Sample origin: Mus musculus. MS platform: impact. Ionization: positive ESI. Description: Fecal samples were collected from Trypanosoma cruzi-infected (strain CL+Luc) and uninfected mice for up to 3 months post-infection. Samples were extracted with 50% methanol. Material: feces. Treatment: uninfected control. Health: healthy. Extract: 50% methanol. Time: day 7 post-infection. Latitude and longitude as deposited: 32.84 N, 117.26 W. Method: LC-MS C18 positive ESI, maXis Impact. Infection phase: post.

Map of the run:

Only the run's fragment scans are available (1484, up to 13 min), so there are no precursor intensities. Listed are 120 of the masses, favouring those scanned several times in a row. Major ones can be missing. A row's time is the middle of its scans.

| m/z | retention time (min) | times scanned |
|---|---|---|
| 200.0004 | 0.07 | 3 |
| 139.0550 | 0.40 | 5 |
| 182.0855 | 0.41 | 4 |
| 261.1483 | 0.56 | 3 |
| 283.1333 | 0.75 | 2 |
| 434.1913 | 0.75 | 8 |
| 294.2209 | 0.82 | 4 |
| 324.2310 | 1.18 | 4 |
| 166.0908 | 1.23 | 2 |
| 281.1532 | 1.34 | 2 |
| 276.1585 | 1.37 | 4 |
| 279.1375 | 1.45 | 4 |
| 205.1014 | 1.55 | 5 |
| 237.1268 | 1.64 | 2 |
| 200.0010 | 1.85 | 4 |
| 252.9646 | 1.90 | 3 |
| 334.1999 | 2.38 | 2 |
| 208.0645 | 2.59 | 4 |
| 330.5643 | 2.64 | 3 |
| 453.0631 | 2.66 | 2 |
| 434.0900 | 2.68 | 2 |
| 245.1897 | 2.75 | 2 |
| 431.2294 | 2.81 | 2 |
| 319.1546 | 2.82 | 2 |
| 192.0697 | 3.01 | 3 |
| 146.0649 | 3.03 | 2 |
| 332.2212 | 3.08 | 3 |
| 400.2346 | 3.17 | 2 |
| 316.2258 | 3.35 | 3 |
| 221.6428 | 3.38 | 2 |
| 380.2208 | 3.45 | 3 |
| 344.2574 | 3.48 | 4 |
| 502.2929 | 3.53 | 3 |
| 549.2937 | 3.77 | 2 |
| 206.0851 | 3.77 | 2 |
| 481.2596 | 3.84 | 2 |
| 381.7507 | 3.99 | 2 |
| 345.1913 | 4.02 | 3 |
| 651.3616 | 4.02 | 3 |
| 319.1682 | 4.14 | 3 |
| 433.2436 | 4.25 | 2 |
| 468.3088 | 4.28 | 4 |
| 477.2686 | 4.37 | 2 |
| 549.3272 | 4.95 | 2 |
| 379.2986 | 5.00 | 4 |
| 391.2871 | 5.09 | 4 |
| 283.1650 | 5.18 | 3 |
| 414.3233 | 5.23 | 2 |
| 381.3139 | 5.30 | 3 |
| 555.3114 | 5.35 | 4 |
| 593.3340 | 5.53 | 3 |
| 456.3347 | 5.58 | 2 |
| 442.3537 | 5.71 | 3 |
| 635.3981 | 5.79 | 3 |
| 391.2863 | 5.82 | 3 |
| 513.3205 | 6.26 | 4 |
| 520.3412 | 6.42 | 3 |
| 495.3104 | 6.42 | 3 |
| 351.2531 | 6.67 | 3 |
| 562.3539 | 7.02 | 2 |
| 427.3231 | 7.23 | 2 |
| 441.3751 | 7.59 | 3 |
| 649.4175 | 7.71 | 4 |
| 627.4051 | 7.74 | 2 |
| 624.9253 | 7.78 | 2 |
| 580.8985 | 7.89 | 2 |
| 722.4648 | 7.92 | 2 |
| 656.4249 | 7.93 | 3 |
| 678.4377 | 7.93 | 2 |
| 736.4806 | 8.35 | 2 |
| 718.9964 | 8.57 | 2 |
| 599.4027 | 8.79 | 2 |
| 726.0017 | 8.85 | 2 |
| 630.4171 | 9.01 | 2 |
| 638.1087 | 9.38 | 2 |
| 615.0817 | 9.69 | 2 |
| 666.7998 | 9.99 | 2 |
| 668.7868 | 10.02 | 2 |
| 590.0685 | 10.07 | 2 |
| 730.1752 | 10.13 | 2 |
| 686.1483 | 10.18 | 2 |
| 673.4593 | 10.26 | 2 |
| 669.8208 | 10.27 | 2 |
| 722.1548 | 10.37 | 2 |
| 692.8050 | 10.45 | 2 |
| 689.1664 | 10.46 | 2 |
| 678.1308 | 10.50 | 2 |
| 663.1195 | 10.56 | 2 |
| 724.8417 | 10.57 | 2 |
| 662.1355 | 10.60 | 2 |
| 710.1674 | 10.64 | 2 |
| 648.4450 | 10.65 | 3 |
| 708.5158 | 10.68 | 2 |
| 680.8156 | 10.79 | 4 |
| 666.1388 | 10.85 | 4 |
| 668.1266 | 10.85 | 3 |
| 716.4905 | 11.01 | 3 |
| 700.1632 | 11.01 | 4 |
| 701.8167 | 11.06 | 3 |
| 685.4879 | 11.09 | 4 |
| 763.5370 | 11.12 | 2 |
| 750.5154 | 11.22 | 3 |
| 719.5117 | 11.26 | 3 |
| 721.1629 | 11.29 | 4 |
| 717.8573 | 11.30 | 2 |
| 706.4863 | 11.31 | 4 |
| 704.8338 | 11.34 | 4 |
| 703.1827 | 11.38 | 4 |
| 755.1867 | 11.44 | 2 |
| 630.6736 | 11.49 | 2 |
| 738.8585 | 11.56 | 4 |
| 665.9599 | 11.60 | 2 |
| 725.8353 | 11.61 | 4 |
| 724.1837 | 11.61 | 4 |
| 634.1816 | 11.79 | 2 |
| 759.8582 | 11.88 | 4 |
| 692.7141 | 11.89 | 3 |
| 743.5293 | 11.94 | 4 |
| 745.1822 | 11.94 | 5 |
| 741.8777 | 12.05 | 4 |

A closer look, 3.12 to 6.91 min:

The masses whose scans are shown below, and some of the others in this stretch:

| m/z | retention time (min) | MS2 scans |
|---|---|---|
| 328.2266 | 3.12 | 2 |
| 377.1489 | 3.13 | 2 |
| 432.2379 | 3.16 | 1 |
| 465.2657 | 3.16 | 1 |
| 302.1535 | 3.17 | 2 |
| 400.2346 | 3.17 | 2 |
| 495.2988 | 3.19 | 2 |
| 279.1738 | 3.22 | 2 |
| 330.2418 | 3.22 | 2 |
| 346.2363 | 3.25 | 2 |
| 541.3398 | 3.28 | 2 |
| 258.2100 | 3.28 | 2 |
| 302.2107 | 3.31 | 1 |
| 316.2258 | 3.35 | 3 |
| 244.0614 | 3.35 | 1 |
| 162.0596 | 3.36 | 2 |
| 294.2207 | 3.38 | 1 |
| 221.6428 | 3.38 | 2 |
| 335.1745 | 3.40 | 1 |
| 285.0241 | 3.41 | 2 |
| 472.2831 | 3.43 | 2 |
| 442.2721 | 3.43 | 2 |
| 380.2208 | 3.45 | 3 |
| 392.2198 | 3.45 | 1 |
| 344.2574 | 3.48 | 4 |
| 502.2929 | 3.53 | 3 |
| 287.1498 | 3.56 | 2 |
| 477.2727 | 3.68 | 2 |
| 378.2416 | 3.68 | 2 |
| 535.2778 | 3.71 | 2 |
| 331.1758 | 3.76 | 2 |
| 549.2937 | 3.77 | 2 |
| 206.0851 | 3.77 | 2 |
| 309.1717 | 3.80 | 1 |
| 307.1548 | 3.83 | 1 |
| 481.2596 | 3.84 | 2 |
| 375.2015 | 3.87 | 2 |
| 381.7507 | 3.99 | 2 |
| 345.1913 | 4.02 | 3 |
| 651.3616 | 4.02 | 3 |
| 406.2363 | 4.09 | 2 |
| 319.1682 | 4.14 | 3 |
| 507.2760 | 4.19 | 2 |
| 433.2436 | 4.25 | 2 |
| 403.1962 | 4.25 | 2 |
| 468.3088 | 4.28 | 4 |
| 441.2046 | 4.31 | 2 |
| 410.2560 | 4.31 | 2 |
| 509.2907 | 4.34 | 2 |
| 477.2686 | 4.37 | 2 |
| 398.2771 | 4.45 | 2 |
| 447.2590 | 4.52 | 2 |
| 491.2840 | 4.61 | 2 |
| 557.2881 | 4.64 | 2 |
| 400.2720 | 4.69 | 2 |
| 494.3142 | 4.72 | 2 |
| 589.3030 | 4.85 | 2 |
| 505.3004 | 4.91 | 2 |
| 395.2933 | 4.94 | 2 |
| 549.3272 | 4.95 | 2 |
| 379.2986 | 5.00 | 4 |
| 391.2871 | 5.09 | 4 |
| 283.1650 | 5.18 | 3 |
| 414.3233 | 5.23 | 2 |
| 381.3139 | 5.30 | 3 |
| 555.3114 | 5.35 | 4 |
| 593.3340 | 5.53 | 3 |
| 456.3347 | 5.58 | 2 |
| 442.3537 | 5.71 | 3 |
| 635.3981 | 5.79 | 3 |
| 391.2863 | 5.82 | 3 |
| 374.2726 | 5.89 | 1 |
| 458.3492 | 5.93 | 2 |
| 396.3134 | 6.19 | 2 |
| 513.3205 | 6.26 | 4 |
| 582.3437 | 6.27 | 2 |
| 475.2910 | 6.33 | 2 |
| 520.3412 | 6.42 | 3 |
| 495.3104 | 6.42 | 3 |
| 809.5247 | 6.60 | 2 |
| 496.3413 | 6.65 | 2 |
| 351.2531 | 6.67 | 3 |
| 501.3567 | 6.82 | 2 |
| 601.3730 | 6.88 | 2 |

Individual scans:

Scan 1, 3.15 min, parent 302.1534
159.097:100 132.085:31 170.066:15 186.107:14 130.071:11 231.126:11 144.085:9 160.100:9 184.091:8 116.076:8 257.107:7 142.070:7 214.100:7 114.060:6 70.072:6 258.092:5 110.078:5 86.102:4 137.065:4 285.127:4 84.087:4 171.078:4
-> Best ion formula, uncertain: C16H20N3O3+. This scan alone may not settle the call. Some main peaks are unassigned, so the spectrum may be mixed.

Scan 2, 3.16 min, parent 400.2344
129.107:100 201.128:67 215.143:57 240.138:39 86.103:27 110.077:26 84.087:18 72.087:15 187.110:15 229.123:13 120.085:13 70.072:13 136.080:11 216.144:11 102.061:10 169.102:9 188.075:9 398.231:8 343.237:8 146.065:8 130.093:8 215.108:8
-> Unknown.

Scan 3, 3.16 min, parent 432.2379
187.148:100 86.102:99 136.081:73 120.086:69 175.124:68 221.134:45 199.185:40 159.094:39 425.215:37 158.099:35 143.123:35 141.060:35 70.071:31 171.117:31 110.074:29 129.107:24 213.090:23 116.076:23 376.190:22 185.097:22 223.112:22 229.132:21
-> Not annotated.

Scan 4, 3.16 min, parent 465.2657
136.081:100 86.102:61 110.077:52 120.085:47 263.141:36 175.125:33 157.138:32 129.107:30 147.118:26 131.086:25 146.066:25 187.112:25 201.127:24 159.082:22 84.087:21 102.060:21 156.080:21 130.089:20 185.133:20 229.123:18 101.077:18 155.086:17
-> Small ions: 131.086 C10H11+, 130.089 C6H12NO2+.

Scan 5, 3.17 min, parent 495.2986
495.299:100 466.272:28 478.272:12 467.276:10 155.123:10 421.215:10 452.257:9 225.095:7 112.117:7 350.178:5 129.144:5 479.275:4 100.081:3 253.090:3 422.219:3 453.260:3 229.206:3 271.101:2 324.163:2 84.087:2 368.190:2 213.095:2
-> Likely formula C28H38N4O4 ([M+H]+, ion C28H39N4O4+).
Peaks:
  324.163 C20H22NO3+
  350.178 C22H24NO3+
  421.215 C25H29N2O4+
  452.257 C26H34N3O4+
  466.272 C27H36N3O4+
  478.272 C28H36N3O4+
  495.299 precursor
Possible structures for C28H38N4O4 [M+H]+ (probability):
  O=C1CC2NCCCNCCCCN(CCCN1)C(=O)CCc1ccc(O)c(c1)Oc1ccc2cc1 (in silico) 17%
  other 83%

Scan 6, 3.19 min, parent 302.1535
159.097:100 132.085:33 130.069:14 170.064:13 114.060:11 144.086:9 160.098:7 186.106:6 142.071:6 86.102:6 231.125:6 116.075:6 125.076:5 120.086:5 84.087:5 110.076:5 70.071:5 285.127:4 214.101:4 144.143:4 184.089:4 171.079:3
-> Candidate ion formulas, none certain: C13H24N3O3S+, score 0.55. Top candidate: [M+H]+ of C13H23N3O3S. Under C13H24N3O3S+: fragments: 285.127 C13H21N2O3S+, 214.101 C9H16N3OS+, 186.106 C8H16N3S+, 170.064 C8H12NOS+, 159.097 C7H15N2S+, 144.086 C7H14NS+, 142.071 C7H12NS+, 132.085 C6H14NS+, 130.069 C6H12NS+, 120.086 C5H14NS+.

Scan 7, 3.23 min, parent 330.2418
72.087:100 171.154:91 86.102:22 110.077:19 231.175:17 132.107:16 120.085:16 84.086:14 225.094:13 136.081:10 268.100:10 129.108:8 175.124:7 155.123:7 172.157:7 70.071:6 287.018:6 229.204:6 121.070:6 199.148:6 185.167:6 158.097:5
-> Best ion formula, uncertain: C16H32N3O4+. Some main peaks are unassigned, so the spectrum may be mixed.

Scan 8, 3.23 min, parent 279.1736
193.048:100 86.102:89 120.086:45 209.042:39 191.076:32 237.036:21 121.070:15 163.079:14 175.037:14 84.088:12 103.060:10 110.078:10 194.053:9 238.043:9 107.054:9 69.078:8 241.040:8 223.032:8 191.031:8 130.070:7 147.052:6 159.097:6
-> Best ion formula, uncertain: C15H23N2O3+. This scan alone may not settle the call. Some main peaks are unassigned, so the spectrum may be mixed.

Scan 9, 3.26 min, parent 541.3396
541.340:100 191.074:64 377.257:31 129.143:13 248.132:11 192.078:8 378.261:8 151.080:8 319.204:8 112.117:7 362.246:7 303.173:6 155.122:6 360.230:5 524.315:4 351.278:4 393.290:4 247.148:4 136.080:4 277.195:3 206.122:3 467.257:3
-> Likely formula C30H44N4O5 ([M+H]+, ion C30H45N4O5+).
Peaks:
  247.148 C19H19+
  319.204 C18H27N2O3+
  360.230 C20H30N3O3+
  362.246 C20H32N3O3+
  377.257 C20H33N4O3+
  467.257 C27H35N2O5+
  524.315 C30H42N3O5+
  541.340 precursor

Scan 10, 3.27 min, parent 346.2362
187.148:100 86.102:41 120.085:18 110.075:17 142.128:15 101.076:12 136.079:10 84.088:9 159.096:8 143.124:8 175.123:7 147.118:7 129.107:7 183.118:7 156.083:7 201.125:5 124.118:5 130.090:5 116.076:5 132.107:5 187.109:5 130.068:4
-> Likely formula C16H31N3O5 ([M+H]+, ion C16H32N3O5+). Some main peaks are unassigned, so the spectrum may be mixed.

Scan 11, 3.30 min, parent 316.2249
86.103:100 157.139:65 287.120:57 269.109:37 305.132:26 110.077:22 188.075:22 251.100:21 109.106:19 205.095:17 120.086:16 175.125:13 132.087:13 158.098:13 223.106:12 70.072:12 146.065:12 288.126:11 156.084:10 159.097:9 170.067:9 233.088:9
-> Best ion formula, uncertain: C15H30N3O4+. This scan alone may not settle the call. Some main peaks are unassigned, so the spectrum may be mixed.

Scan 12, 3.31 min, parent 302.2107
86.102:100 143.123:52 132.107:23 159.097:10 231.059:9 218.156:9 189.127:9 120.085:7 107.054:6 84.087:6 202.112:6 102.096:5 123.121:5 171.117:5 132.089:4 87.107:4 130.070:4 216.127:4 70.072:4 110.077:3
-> Best ion formula, uncertain: C14H28N3O4+. Some main peaks are unassigned, so the spectrum may be mixed.

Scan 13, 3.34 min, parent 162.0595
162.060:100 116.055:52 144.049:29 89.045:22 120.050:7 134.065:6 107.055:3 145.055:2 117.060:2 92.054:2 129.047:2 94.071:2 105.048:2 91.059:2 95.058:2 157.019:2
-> Likely formula C6H11NO2S ([M+H]+, ion C6H12NO2S+).
Peaks:
  92.054 C3H10NS+
  116.055 C5H10NS+
  120.050 C4H10NOS+
  134.065 C5H12NOS+
  144.049 C6H10NOS+
  162.060 precursor

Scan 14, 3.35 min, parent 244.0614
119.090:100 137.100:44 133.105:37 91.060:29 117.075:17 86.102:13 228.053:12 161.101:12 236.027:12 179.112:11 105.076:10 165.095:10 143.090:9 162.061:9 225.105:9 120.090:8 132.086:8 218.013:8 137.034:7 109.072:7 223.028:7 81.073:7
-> Best ion formula, uncertain: C8H15NNaO4S+. Another ion of the same compound would help confirm this.

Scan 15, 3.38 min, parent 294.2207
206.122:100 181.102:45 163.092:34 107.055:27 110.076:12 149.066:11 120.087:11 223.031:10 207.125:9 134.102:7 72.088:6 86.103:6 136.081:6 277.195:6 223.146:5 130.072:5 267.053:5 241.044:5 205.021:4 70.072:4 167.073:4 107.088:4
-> Best ion formula, uncertain: C16H28N3O2+. Some main peaks are unassigned, so the spectrum may be mixed.

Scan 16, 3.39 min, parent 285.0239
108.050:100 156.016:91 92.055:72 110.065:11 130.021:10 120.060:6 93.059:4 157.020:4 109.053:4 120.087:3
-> [M+H]+ of C10H9ClN4O2S, probably Sulfachloropyridazine, Nc1ccc(S(=O)(=O)Nc2ccc(Cl)nn2)cc1. Some main peaks are unassigned, so the spectrum may be mixed.

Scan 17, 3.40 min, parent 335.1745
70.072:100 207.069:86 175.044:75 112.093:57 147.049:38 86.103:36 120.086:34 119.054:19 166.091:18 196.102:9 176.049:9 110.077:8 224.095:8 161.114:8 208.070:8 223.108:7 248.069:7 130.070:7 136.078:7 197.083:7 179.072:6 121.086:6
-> Best ion formula, uncertain: C16H23N4O4+. This scan alone may not settle the call. Some main peaks are unassigned, so the spectrum may be mixed.

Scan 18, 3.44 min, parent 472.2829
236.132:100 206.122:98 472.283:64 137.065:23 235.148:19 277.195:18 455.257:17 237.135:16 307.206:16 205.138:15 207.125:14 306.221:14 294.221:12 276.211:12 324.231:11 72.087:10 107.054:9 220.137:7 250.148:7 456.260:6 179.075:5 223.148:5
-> Best ion formula, uncertain: C26H38N3O5+.
Peaks:
  223.148 C17H19+
  235.148 C18H19+
  455.257 C26H35N2O5+
  472.283 precursor
Possible structures for C26H37N3O5 [M+H]+ (probability):
  COc1cc(CCC(=O)NCCCN(CCCCN)C(=O)CCc2ccc(O)cc2)ccc1O (in silico) 7%
  COc1cc(CCC(=O)NCCCCNCCCNC(=O)CCc2ccc(O)cc2)ccc1O (in silico) 3%
  other 90%

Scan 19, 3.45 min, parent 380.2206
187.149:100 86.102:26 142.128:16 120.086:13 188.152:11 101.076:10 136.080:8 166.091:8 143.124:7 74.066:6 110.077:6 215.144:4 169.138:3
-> Likely formula C19H29N3O5 ([M+H]+, ion C19H30N3O5+). Class: Polypeptides.
Peaks:
  187.149 C14H19+
Possible structures for C19H29N3O5 [M+H]+ (probability):
  Thr-Leu-Phe, CC(C)CC(NC(=O)C(N)C(C)O)C(=O)NC(Cc1ccccc1)C(=O)O 12%
  Thr-Ile-Phe, CCC(C)C(NC(=O)C(N)C(C)O)C(=O)NC(Cc1ccccc1)C(=O)O 11%
  other 77%

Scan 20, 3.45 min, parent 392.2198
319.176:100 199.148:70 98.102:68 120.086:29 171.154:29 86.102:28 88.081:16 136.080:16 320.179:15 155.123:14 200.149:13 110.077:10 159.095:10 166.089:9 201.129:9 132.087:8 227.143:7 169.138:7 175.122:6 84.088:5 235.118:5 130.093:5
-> Best ion formula, uncertain: C20H30N3O5+. This scan alone may not settle the call.

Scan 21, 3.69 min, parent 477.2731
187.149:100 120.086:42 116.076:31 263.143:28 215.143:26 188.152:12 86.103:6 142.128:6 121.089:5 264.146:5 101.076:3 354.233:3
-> Likely formula C24H36N4O6 ([M+H]+, ion C24H37N4O6+). Class: Polypeptides.
Peaks:
  187.149 C14H19+
  215.143 C15H19O+
  263.143 C14H19N2O3+
Possible structures for C24H36N4O6 [M+H]+ (probability):
  CCC(C)C(NC(=O)C(N)C(C)O)C(=O)NC(Cc1ccccc1)C(=O)N1CCCC1C(=O)O (in silico) 13%
  CC(C)CC(NC(=O)C(N)C(C)O)C(=O)NC(Cc1ccccc1)C(=O)N1CCCC1C(=O)O (in silico) 8%
  other 79%

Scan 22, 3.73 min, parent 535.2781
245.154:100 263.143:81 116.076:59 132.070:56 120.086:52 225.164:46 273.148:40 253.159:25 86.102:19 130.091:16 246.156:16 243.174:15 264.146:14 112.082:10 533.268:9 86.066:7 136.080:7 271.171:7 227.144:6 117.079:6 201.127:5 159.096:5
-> Likely formula C26H38N4O8 ([M+H]+, ion C26H39N4O8+). Class: Polypeptides.
Peaks:
  225.164 C17H21+
  227.144 C16H19O+
  245.154 C16H21O2+
  253.159 C18H21O+
  271.171 C18H23O2+

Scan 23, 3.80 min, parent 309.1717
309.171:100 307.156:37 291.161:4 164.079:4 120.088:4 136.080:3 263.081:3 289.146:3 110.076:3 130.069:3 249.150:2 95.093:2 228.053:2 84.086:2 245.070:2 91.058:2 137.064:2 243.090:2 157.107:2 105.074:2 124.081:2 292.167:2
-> Candidate ion formulas, none certain: C17H25O5+, score 0.39. Losses from the precursor: H2O to 291.161.

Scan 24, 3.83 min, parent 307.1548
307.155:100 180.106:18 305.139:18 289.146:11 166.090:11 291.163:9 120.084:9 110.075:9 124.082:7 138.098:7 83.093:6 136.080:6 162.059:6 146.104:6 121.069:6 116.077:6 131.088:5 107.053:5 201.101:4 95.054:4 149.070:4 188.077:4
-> Best ion formula, uncertain: C15H24NaO5+. This spectrum alone may not be enough to confirm it.

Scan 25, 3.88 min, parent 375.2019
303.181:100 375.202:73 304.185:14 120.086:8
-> Likely formula C16H32O8 ([M+Na]+, ion C16H32NaO8+). Class: Carboxylic acids and derivatives.
Possible structures for C16H32O8 [M+Na]+ (probability):
  CCCOCCOCCOCCOCCOCCOCCC(=O)O 10%
  CC(C)OCCOCCOCCOCCOCCOCCC(=O)O 8%
  other 82%

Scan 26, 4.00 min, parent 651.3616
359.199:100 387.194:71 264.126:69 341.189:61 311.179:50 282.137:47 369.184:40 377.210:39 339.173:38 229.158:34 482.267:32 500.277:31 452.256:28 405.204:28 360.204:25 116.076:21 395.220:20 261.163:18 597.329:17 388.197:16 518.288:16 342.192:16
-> Likely formula C32H50N4O10 ([M+H]+, ion C32H51N4O10+).
Peaks:
  264.126 C14H18NO4+
  282.137 C14H20NO5+
  339.173 C20H23N2O3+
  341.189 C20H25N2O3+
  359.199 C20H27N2O4+
  369.184 C21H25N2O4+
  377.210 C20H29N2O5+
  387.194 C21H27N2O5+
  395.220 C20H31N2O6+
  500.277 C27H38N3O6+
  518.288 C27H40N3O7+
  597.329 C32H45N4O7+
Possible structures for C32H50N4O10 [M+H]+ (probability):
  CC(C)CC(NC(=O)C(Cc1ccccc1)NCC(=O)C(O)C(O)C(O)CO)C(=O)NC(CC(C)C)C(=O)N1CCCC1C(=O)O (in silico) 18%
  other 82%

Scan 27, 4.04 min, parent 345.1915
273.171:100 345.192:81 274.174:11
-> Likely formula C15H30O7 ([M+Na]+, ion C15H30NaO7+).
Possible structures for C15H30O7 [M+Na]+ (probability):
  CC(O)COC(C)COC(C)COC(C)COCCC(=O)O 22%
  CC(O)COC(C)COC(C)COC(C)COC(C)C(=O)O (in silico) 12%
  CCCCOCCOCCOCCOCCOCCC(=O)O 7%
  other 59%

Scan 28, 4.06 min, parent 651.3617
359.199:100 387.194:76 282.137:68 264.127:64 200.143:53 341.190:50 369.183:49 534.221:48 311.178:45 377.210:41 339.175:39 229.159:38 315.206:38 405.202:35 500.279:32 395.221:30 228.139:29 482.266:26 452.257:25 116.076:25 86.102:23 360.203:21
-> Likely formula C32H50N4O10 ([M+H]+, ion C32H51N4O10+). Class: Carboxylic acids and derivatives.
Peaks:
  228.139 C15H18NO+
  229.159 C16H21O+
  282.137 C14H20NO5+
  311.178 C19H23N2O2+
  315.206 C14H27N4O4+
  359.199 C20H27N2O4+
  369.183 C21H25N2O4+
  377.210 C20H29N2O5+
  387.194 C21H27N2O5+
  500.279 C27H38N3O6+
Possible structures for C32H50N4O10 [M+H]+ (probability):
  CC(C)CC(NC(=O)C(Cc1ccccc1)NCC(=O)C(O)C(O)C(O)CO)C(=O)NC(CC(C)C)C(=O)N1CCCC1C(=O)O (in silico) 18%
  other 82%

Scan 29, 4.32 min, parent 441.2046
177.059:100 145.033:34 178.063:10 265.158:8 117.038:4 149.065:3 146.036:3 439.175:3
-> Best structure, with high confidence: Diferuloyl putrescine, COc1cc(C=CC(=O)NCCCCNC(=O)C=Cc2ccc(O)c(OC)c2)ccc1O (C24H28N2O6, [M+H]+).
Possible structures for C24H28N2O6 [M+H]+ (probability):
  Diferuloyl putrescine, COc1cc(C=CC(=O)NCCCCNC(=O)C=Cc2ccc(O)c(OC)c2)ccc1O 94%
  other 6%

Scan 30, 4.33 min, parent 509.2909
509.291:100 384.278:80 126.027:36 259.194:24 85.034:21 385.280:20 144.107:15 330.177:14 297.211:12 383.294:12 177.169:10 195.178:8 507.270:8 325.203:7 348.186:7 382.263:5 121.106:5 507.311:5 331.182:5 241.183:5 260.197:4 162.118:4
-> Likely formula C23H44N2O8S ([M+H]+, ion C23H45N2O8S+). Class: Fatty Acyls.
Peaks:
  330.177 C16H28NO4S+
  348.186 C16H30NO5S+
  383.294 C21H39N2O4+
  384.278 C21H38NO5+
  509.291 precursor
Possible structures for C23H44N2O8S [M+H]+ (probability):
  C[N+](C)(C)CC(CC(=O)[O-])OC(=O)CCCCCCCCCCCCC(=O)NCCS(=O)(=O)O (in silico) 22%
  other 78%

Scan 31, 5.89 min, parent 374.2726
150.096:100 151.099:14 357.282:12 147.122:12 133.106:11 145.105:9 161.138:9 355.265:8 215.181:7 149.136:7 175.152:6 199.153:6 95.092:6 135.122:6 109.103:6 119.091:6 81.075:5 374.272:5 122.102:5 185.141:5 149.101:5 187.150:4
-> Candidate ion formulas, none certain: C20H40NO3S+, score 0.22.

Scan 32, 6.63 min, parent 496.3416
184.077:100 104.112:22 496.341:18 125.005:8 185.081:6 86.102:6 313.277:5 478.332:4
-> Composition C24H51NO7P+; not identified further. Class: Glycerophospholipids.
Peaks:
  184.077 C12H10NO+
  313.277 C19H37O3+
  496.341 precursor

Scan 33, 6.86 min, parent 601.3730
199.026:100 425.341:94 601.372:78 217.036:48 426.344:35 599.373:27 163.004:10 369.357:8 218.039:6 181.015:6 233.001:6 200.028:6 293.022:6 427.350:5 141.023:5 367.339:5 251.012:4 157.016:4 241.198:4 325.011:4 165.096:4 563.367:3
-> Composition C33H54NaO8+; not identified further. Class: Steroids and steroid derivatives. Another ion of the same compound would help confirm this.
Peaks:
  181.015 C8H5O5+
  199.026 C8H7O6+
  217.036 C8H9O7+
  241.198 C18H25+
  367.339 C27H43+
  369.357 C27H45+
  425.341 C27H46NaO2+
  601.372 precursor

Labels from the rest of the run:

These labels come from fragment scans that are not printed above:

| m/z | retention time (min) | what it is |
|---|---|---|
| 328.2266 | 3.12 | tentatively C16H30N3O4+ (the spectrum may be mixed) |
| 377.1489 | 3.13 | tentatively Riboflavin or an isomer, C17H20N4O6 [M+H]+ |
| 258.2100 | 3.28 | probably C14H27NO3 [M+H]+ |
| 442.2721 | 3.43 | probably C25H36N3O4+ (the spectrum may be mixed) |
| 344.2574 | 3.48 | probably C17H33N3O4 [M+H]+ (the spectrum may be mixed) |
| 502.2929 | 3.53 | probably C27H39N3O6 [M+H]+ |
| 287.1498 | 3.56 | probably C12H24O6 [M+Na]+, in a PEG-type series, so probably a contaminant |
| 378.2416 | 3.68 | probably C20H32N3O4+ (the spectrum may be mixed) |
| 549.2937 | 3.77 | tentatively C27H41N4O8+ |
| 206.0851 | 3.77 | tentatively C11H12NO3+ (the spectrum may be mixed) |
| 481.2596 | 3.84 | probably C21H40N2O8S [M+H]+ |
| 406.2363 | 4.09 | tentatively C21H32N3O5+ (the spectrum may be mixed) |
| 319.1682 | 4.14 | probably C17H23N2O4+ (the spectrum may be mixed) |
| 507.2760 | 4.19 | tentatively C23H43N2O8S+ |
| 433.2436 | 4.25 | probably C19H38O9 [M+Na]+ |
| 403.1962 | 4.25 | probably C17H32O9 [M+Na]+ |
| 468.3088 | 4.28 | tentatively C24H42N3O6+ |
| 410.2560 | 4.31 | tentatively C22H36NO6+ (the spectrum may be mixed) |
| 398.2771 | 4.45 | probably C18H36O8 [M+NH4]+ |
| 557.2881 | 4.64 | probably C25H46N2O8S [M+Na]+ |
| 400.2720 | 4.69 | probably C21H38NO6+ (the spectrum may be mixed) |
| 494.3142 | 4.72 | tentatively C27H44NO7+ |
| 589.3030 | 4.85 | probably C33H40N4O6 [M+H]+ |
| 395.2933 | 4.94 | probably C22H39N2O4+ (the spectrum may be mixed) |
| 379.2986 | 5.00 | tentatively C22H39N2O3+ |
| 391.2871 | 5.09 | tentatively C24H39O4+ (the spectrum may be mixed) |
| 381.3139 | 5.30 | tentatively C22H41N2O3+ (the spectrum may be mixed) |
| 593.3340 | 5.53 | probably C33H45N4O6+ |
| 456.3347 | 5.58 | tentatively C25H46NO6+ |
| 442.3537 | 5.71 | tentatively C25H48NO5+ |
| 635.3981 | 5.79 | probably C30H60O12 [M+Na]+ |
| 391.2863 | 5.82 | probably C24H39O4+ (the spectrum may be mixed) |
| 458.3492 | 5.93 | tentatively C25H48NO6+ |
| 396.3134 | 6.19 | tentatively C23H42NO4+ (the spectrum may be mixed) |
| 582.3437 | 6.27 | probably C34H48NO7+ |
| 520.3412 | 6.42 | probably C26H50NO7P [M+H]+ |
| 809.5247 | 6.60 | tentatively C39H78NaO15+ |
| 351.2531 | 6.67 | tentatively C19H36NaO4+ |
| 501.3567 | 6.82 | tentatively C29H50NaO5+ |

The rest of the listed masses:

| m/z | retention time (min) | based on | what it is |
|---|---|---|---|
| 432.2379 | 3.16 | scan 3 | not assigned |
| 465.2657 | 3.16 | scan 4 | not assigned |
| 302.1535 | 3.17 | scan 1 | tentatively C16H20N3O3+ (the spectrum may be mixed) |
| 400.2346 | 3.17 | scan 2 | not assigned |
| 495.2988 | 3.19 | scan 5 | probably C28H38N4O4 [M+H]+ |
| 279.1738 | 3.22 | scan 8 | tentatively C15H23N2O3+ (the spectrum may be mixed) |
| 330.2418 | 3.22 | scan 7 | tentatively C16H32N3O4+ (the spectrum may be mixed) |
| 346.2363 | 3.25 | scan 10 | probably C16H31N3O5 [M+H]+ (the spectrum may be mixed) |
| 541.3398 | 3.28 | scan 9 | probably C30H44N4O5 [M+H]+ |
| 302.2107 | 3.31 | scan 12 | tentatively C14H28N3O4+ (the spectrum may be mixed) |
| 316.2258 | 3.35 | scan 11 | tentatively C15H30N3O4+ (the spectrum may be mixed) |
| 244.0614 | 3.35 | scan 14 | tentatively C8H15NNaO4S+ |
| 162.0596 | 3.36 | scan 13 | probably C6H11NO2S [M+H]+ |
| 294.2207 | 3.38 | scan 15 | tentatively C16H28N3O2+ (the spectrum may be mixed) |
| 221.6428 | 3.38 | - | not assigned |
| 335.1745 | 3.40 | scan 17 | tentatively C16H23N4O4+ (the spectrum may be mixed) |
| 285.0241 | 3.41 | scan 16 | likely Sulfachloropyridazine, C10H9ClN4O2S [M+H]+ (the spectrum may be mixed), often an added standard |
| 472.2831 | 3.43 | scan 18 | tentatively C26H38N3O5+ |
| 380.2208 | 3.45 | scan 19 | probably C19H29N3O5 [M+H]+ |
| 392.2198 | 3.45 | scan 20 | tentatively C20H30N3O5+ |
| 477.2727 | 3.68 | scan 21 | probably C24H36N4O6 [M+H]+ |
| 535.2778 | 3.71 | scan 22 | probably C26H38N4O8 [M+H]+ |
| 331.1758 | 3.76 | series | likely a PEG-type polymer or detergent, one of a series 44.026 Da apart in neutral mass |
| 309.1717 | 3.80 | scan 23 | not assigned |
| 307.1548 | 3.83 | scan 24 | tentatively C15H24NaO5+ |
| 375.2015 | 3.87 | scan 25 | probably C16H32O8 [M+Na]+, in a PEG-type series, so probably a contaminant |
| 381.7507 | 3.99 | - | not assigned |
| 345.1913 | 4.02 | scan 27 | probably C15H30O7 [M+Na]+ |
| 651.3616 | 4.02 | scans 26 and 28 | probably C32H50N4O10 [M+H]+ |
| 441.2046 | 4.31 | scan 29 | Diferuloyl putrescine, C24H28N2O6 [M+H]+ |
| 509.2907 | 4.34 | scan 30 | probably C23H44N2O8S [M+H]+ |
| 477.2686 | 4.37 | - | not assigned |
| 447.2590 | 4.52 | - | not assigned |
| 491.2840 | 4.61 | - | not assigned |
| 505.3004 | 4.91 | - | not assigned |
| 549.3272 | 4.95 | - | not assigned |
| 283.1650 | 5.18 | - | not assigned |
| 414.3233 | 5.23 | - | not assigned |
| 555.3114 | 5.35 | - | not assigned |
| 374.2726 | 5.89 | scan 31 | not assigned |
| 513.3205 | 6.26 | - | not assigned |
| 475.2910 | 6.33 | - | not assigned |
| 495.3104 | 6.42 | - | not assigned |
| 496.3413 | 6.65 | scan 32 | C24H51NO7P+ |
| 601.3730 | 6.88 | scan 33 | probably C33H54NaO8+ |